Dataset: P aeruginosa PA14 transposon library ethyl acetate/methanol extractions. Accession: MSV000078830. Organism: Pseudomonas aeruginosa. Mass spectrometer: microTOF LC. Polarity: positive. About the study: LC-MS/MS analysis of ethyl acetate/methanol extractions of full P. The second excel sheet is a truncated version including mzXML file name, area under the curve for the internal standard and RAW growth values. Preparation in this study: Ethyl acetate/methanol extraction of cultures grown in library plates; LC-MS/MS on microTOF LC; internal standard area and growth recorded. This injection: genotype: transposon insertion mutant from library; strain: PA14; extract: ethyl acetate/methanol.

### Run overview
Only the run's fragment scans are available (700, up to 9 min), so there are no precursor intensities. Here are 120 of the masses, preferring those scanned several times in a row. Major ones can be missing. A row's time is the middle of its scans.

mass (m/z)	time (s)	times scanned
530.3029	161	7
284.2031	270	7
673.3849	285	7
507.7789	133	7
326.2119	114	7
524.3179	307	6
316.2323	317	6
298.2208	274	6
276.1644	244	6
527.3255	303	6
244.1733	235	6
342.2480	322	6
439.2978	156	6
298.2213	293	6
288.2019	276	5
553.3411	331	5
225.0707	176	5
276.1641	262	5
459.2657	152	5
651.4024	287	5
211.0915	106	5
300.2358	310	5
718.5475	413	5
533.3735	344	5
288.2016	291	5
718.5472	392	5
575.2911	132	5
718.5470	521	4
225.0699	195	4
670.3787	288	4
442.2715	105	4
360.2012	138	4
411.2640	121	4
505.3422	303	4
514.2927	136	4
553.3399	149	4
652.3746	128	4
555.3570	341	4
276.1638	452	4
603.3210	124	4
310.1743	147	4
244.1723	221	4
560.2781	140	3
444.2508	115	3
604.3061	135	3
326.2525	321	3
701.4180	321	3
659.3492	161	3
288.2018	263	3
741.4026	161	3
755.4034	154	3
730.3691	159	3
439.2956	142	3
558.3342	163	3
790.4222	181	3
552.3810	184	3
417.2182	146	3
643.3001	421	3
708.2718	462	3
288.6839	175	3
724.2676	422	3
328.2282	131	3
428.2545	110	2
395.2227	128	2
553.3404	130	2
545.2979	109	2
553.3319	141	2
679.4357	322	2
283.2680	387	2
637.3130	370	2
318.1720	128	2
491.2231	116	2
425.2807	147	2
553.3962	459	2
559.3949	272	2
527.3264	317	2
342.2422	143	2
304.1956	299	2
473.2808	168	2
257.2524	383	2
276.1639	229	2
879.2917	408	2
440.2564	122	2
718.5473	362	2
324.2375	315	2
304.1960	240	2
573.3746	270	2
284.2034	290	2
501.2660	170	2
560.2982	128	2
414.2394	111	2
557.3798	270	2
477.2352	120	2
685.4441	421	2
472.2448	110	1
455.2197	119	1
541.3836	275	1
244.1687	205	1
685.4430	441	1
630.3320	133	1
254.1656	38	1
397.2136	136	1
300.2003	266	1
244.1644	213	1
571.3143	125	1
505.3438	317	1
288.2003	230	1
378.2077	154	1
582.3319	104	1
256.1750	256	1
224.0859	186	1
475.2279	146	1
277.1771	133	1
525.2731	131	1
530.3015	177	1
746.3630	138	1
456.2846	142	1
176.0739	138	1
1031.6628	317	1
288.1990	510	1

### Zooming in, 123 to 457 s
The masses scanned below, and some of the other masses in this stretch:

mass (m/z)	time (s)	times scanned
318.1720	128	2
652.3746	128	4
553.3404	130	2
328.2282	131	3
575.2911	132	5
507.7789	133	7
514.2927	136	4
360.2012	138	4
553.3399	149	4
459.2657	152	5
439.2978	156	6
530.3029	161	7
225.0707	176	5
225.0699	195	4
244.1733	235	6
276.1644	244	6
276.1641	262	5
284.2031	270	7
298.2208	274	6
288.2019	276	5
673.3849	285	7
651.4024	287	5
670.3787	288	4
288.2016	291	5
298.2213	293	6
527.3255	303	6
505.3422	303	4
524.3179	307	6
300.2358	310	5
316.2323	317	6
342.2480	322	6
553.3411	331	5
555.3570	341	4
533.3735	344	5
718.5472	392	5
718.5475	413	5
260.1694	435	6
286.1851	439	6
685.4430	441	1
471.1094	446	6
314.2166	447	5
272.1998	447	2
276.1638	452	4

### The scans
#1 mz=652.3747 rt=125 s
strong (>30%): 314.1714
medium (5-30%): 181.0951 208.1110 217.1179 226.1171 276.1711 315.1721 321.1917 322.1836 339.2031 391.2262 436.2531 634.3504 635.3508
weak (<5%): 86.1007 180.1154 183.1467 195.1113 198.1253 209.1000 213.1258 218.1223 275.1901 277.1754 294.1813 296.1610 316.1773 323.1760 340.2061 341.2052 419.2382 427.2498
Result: Likely formula C30H49N7O9 ([M+H]+, ion C30H50N7O9+). A better scan would help confirm this.
Structure candidates for C30H49N7O9 [M+H]+, most likely first:
- CC(C)CC(NC(=O)C1CCCN1C(=O)C(N)CCC(N)=O)C(=O)N1CCCC1C(=O)N1CCCC1C(=O)NC(C(=O)O)C(C)O (in silico), p=0.11
- not listed, p=0.89
Peaks:
- 634.3504 = C30H48N7O8+
- 276.1711 = C15H22N3O2+
- 208.1110 = C15H14N+

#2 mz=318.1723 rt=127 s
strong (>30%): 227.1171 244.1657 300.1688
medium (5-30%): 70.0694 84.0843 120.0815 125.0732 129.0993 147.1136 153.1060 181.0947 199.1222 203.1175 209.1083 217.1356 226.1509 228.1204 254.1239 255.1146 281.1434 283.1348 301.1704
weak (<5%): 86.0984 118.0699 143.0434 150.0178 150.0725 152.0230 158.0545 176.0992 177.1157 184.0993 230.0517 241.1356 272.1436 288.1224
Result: Tentative composition C18H24NO4+. A better scan would help confirm this. Some main peaks are unassigned, so the spectrum may be mixed.

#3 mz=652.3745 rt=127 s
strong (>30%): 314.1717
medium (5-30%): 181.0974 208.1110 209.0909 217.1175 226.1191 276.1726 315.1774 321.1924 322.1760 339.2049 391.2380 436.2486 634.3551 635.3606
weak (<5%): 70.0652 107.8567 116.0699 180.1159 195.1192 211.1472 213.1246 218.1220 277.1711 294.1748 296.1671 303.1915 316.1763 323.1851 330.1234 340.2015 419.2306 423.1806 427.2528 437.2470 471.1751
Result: Likely formula C30H49N7O9 ([M+H]+, ion C30H50N7O9+). Class: Polypeptides.
Structure candidates for C30H49N7O9 [M+H]+, most likely first:
- CC(C)CC(NC(=O)C1CCCN1C(=O)C(N)CCC(N)=O)C(=O)N1CCCC1C(=O)N1CCCC1C(=O)NC(C(=O)O)C(C)O (in silico), p=0.13
- not listed, p=0.87
Peaks:
- 634.3551 = C30H48N7O8+
- 391.2380 = C20H31N4O4+
- 226.1191 = C10H16N3O3+
- 209.0909 = C10H13N2O3+
- 208.1110 = C15H14N+
- 181.0974 = C9H13N2O2+

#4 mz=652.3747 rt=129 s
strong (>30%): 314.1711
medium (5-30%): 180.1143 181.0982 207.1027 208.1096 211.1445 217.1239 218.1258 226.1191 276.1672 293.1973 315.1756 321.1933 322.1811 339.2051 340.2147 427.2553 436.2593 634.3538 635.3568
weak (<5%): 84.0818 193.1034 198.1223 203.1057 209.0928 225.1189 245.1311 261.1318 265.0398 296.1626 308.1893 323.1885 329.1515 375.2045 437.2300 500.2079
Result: Likely formula C30H49N7O9 ([M+H]+, ion C30H50N7O9+). A better scan would help confirm this.
Structure candidates for C30H49N7O9 [M+H]+, most likely first:
- CC(C)CC(NC(=O)C1CCCN1C(=O)C(N)CCC(N)=O)C(=O)N1CCCC1C(=O)N1CCCC1C(=O)NC(C(=O)O)C(C)O (in silico), p=0.11
- not listed, p=0.89
Peaks:
- 634.3538 = C30H48N7O8+
- 500.2079 = C19H30N7O9+
- 436.2593 = C21H34N5O5+
- 276.1672 = C10H22N5O4+
- 226.1191 = C10H16N3O3+
- 218.1258 = C7H16N5O3+
- 217.1239 = C14H17O2+
- 211.1445 = C11H19N2O2+
- 209.0928 = C10H13N2O3+
- 207.1027 = C12H15O3+
- 181.0982 = C9H13N2O2+
- 180.1143 = C9H14N3O+

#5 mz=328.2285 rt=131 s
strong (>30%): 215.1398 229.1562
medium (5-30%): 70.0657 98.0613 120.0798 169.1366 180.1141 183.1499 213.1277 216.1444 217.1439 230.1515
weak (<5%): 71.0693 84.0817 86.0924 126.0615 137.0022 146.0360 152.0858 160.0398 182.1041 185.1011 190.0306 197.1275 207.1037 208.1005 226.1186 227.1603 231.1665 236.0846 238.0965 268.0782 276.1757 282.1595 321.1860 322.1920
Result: Tentative composition C21H30NO2+. This spectrum alone may not be enough to confirm it.
Structure candidates for C21H29NO2 [M+H]+, most likely first:
- 1-hydroxy-3-methyl-2-[(E)-undec-2-enyl]quinolin-4-one, CCCCCCCCC=CCc1c(C)c(=O)c2ccccc2n1O, p=0.08
- CCCCCCC=CCCCCc1cc(O)c2ccccc2[n+]1[O-] (in silico), p=0.07
- not listed, p=0.85
Peaks:
- 230.1515 = C15H20NO+
- 229.1562 = C16H21O+
- 213.1277 = C15H17O+
- 120.0798 = C8H10N+
- 98.0613 = C5H8NO+
- 70.0657 = C4H8N+

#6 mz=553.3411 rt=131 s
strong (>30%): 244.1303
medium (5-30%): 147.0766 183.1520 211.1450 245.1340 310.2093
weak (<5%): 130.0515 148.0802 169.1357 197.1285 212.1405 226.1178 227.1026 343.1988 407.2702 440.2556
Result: Tentatively CC(C)CC(N)C(=O)N1CCCC1C(=O)NC(C(=O)N1CCCC1C(=O)NC(CCC(N)=O)C(=O)O)C(C)C or a related isomer (C26H44N6O7, [M+H]+).
Peaks:
- 211.1450 = C11H19N2O2+
- 197.1285 = C10H17N2O2+
- 147.0766 = C5H11N2O3+

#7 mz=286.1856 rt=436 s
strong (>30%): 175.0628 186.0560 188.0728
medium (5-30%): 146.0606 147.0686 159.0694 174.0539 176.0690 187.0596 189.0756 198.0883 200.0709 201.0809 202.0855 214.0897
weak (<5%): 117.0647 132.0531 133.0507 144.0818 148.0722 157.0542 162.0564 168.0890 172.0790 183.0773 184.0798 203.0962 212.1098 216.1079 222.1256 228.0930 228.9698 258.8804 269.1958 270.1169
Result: Reads as calcium adduct ion (CaC15H29NNa+).

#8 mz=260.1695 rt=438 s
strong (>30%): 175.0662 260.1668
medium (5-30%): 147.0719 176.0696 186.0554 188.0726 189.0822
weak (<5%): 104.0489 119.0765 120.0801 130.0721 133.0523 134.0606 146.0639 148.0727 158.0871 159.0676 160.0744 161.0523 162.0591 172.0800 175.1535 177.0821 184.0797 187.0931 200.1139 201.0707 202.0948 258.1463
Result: Reads as calcium adduct ion (CaC15H26N+). A better scan would help confirm this.

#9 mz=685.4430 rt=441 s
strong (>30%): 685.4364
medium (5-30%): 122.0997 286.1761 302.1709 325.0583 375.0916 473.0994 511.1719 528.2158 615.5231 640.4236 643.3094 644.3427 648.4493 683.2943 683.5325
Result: Tentative composition C42H63NaO4P+. This ion alone may not settle the call.

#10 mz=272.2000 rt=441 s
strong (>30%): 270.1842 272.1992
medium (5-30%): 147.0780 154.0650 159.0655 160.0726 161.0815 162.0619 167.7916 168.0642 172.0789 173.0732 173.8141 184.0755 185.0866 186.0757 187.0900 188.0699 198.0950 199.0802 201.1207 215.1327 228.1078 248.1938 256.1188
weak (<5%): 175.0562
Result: Tentative composition C18H26NO+.

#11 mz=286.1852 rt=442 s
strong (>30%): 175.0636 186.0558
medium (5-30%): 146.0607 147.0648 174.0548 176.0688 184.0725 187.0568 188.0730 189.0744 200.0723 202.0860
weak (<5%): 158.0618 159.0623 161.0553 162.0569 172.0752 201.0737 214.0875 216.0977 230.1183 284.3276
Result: Reads as calcium adduct ion (CaC15H29NNa+).

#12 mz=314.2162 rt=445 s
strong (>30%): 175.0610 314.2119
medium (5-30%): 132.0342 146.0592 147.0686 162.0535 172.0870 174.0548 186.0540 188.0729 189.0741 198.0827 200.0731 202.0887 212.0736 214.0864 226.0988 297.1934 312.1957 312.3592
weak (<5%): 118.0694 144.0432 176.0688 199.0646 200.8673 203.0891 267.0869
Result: Reads as metal adduct ion.

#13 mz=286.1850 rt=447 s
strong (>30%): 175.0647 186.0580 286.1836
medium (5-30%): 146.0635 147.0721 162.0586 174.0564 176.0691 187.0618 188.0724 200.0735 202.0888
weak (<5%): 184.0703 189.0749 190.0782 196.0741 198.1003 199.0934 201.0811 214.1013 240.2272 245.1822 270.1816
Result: Reads as calcium adduct ion (CaC15H29NNa+).

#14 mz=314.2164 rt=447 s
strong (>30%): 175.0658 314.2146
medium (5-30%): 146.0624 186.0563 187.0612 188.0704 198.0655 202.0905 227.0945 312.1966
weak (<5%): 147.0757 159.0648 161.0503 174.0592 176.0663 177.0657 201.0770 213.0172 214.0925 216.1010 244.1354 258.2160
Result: Reads as metal adduct ion.

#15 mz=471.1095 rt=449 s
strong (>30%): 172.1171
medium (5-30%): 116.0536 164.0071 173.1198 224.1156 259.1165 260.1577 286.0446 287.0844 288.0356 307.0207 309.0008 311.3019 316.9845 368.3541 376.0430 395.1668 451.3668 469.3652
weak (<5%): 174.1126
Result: Tentative composition C26H16N4NaO4+. This ion alone may not settle the call.

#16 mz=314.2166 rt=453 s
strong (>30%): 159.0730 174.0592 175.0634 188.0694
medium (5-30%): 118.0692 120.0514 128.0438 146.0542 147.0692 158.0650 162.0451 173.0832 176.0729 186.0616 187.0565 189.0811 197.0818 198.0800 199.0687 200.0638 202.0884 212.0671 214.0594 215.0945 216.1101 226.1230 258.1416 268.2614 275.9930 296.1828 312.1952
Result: Reads as metal adduct ion. A better scan would help confirm this.

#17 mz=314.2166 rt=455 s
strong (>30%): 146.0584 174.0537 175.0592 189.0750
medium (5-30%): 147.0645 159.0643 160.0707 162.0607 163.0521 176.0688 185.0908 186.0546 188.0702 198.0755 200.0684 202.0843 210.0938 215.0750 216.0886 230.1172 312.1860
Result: Reads as metal adduct ion.

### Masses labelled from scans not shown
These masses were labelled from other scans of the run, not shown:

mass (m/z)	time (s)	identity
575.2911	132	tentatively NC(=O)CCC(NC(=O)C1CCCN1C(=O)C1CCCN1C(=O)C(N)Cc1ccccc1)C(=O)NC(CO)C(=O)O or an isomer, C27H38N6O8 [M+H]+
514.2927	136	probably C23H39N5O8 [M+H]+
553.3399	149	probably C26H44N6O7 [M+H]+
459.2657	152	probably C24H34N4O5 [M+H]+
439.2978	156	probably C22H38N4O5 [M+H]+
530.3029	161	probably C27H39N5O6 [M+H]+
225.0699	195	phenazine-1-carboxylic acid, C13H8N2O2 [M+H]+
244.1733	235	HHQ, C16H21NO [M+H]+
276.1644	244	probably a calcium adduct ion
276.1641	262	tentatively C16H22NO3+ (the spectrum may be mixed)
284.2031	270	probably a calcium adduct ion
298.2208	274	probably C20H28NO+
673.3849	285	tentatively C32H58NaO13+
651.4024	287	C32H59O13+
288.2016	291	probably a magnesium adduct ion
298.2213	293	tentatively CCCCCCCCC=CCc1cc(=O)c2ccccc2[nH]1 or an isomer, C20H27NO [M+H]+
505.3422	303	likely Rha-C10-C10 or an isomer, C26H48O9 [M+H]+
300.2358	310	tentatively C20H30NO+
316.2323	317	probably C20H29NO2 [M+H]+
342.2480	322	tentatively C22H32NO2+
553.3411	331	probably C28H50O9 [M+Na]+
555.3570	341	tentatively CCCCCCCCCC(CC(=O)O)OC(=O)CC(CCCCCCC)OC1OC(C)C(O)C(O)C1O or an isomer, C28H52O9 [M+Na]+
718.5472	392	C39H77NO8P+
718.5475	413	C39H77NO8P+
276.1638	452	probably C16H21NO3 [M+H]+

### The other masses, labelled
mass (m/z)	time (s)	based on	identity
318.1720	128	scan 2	tentatively C18H24NO4+ (the spectrum may be mixed)
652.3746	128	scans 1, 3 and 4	probably C30H49N7O9 [M+H]+
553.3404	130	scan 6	tentatively CC(C)CC(N)C(=O)N1CCCC1C(=O)NC(C(=O)N1CCCC1C(=O)NC(CCC(N)=O)C(=O)O)C(C)C or an isomer, C26H44N6O7 [M+H]+
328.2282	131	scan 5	tentatively C21H30NO2+
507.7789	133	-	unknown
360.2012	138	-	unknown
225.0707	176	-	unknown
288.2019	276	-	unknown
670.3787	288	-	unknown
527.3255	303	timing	probably [M+Na]+ of the molecule that gives 505.3422 (likely Rha-C10-C10 or an isomer)
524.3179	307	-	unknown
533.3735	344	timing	probably [M+H]+ of the molecule that gives 555.3570 (C28H52O9)
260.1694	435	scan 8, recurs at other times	probably a calcium adduct ion (perhaps background, or a peak's tail)
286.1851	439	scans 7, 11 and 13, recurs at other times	probably a calcium adduct ion (perhaps background, or a peak's tail)
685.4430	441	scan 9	tentatively C42H63NaO4P+
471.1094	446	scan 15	tentatively C26H16N4NaO4+
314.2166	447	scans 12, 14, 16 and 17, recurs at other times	probably a metal adduct ion (perhaps background, or a peak's tail)
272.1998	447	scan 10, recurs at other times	tentatively C18H26NO+ (perhaps background, or a peak's tail)

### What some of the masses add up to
- At 303 s, 2 masses probably come from one molecule, likely Rha-C10-C10 or an isomer (C26H48O9): 505.3422 [M+H]+ and 527.3255 [M+Na]+.
- At 341 s, 2 masses probably come from one molecule, tentatively CCCCCCCCCC(CC(=O)O)OC(=O)CC(CCCCCCC)OC1OC(C)C(O)C(O)C1O or an isomer (C28H52O9): 555.3570 [M+Na]+ and 533.3735 [M+H]+.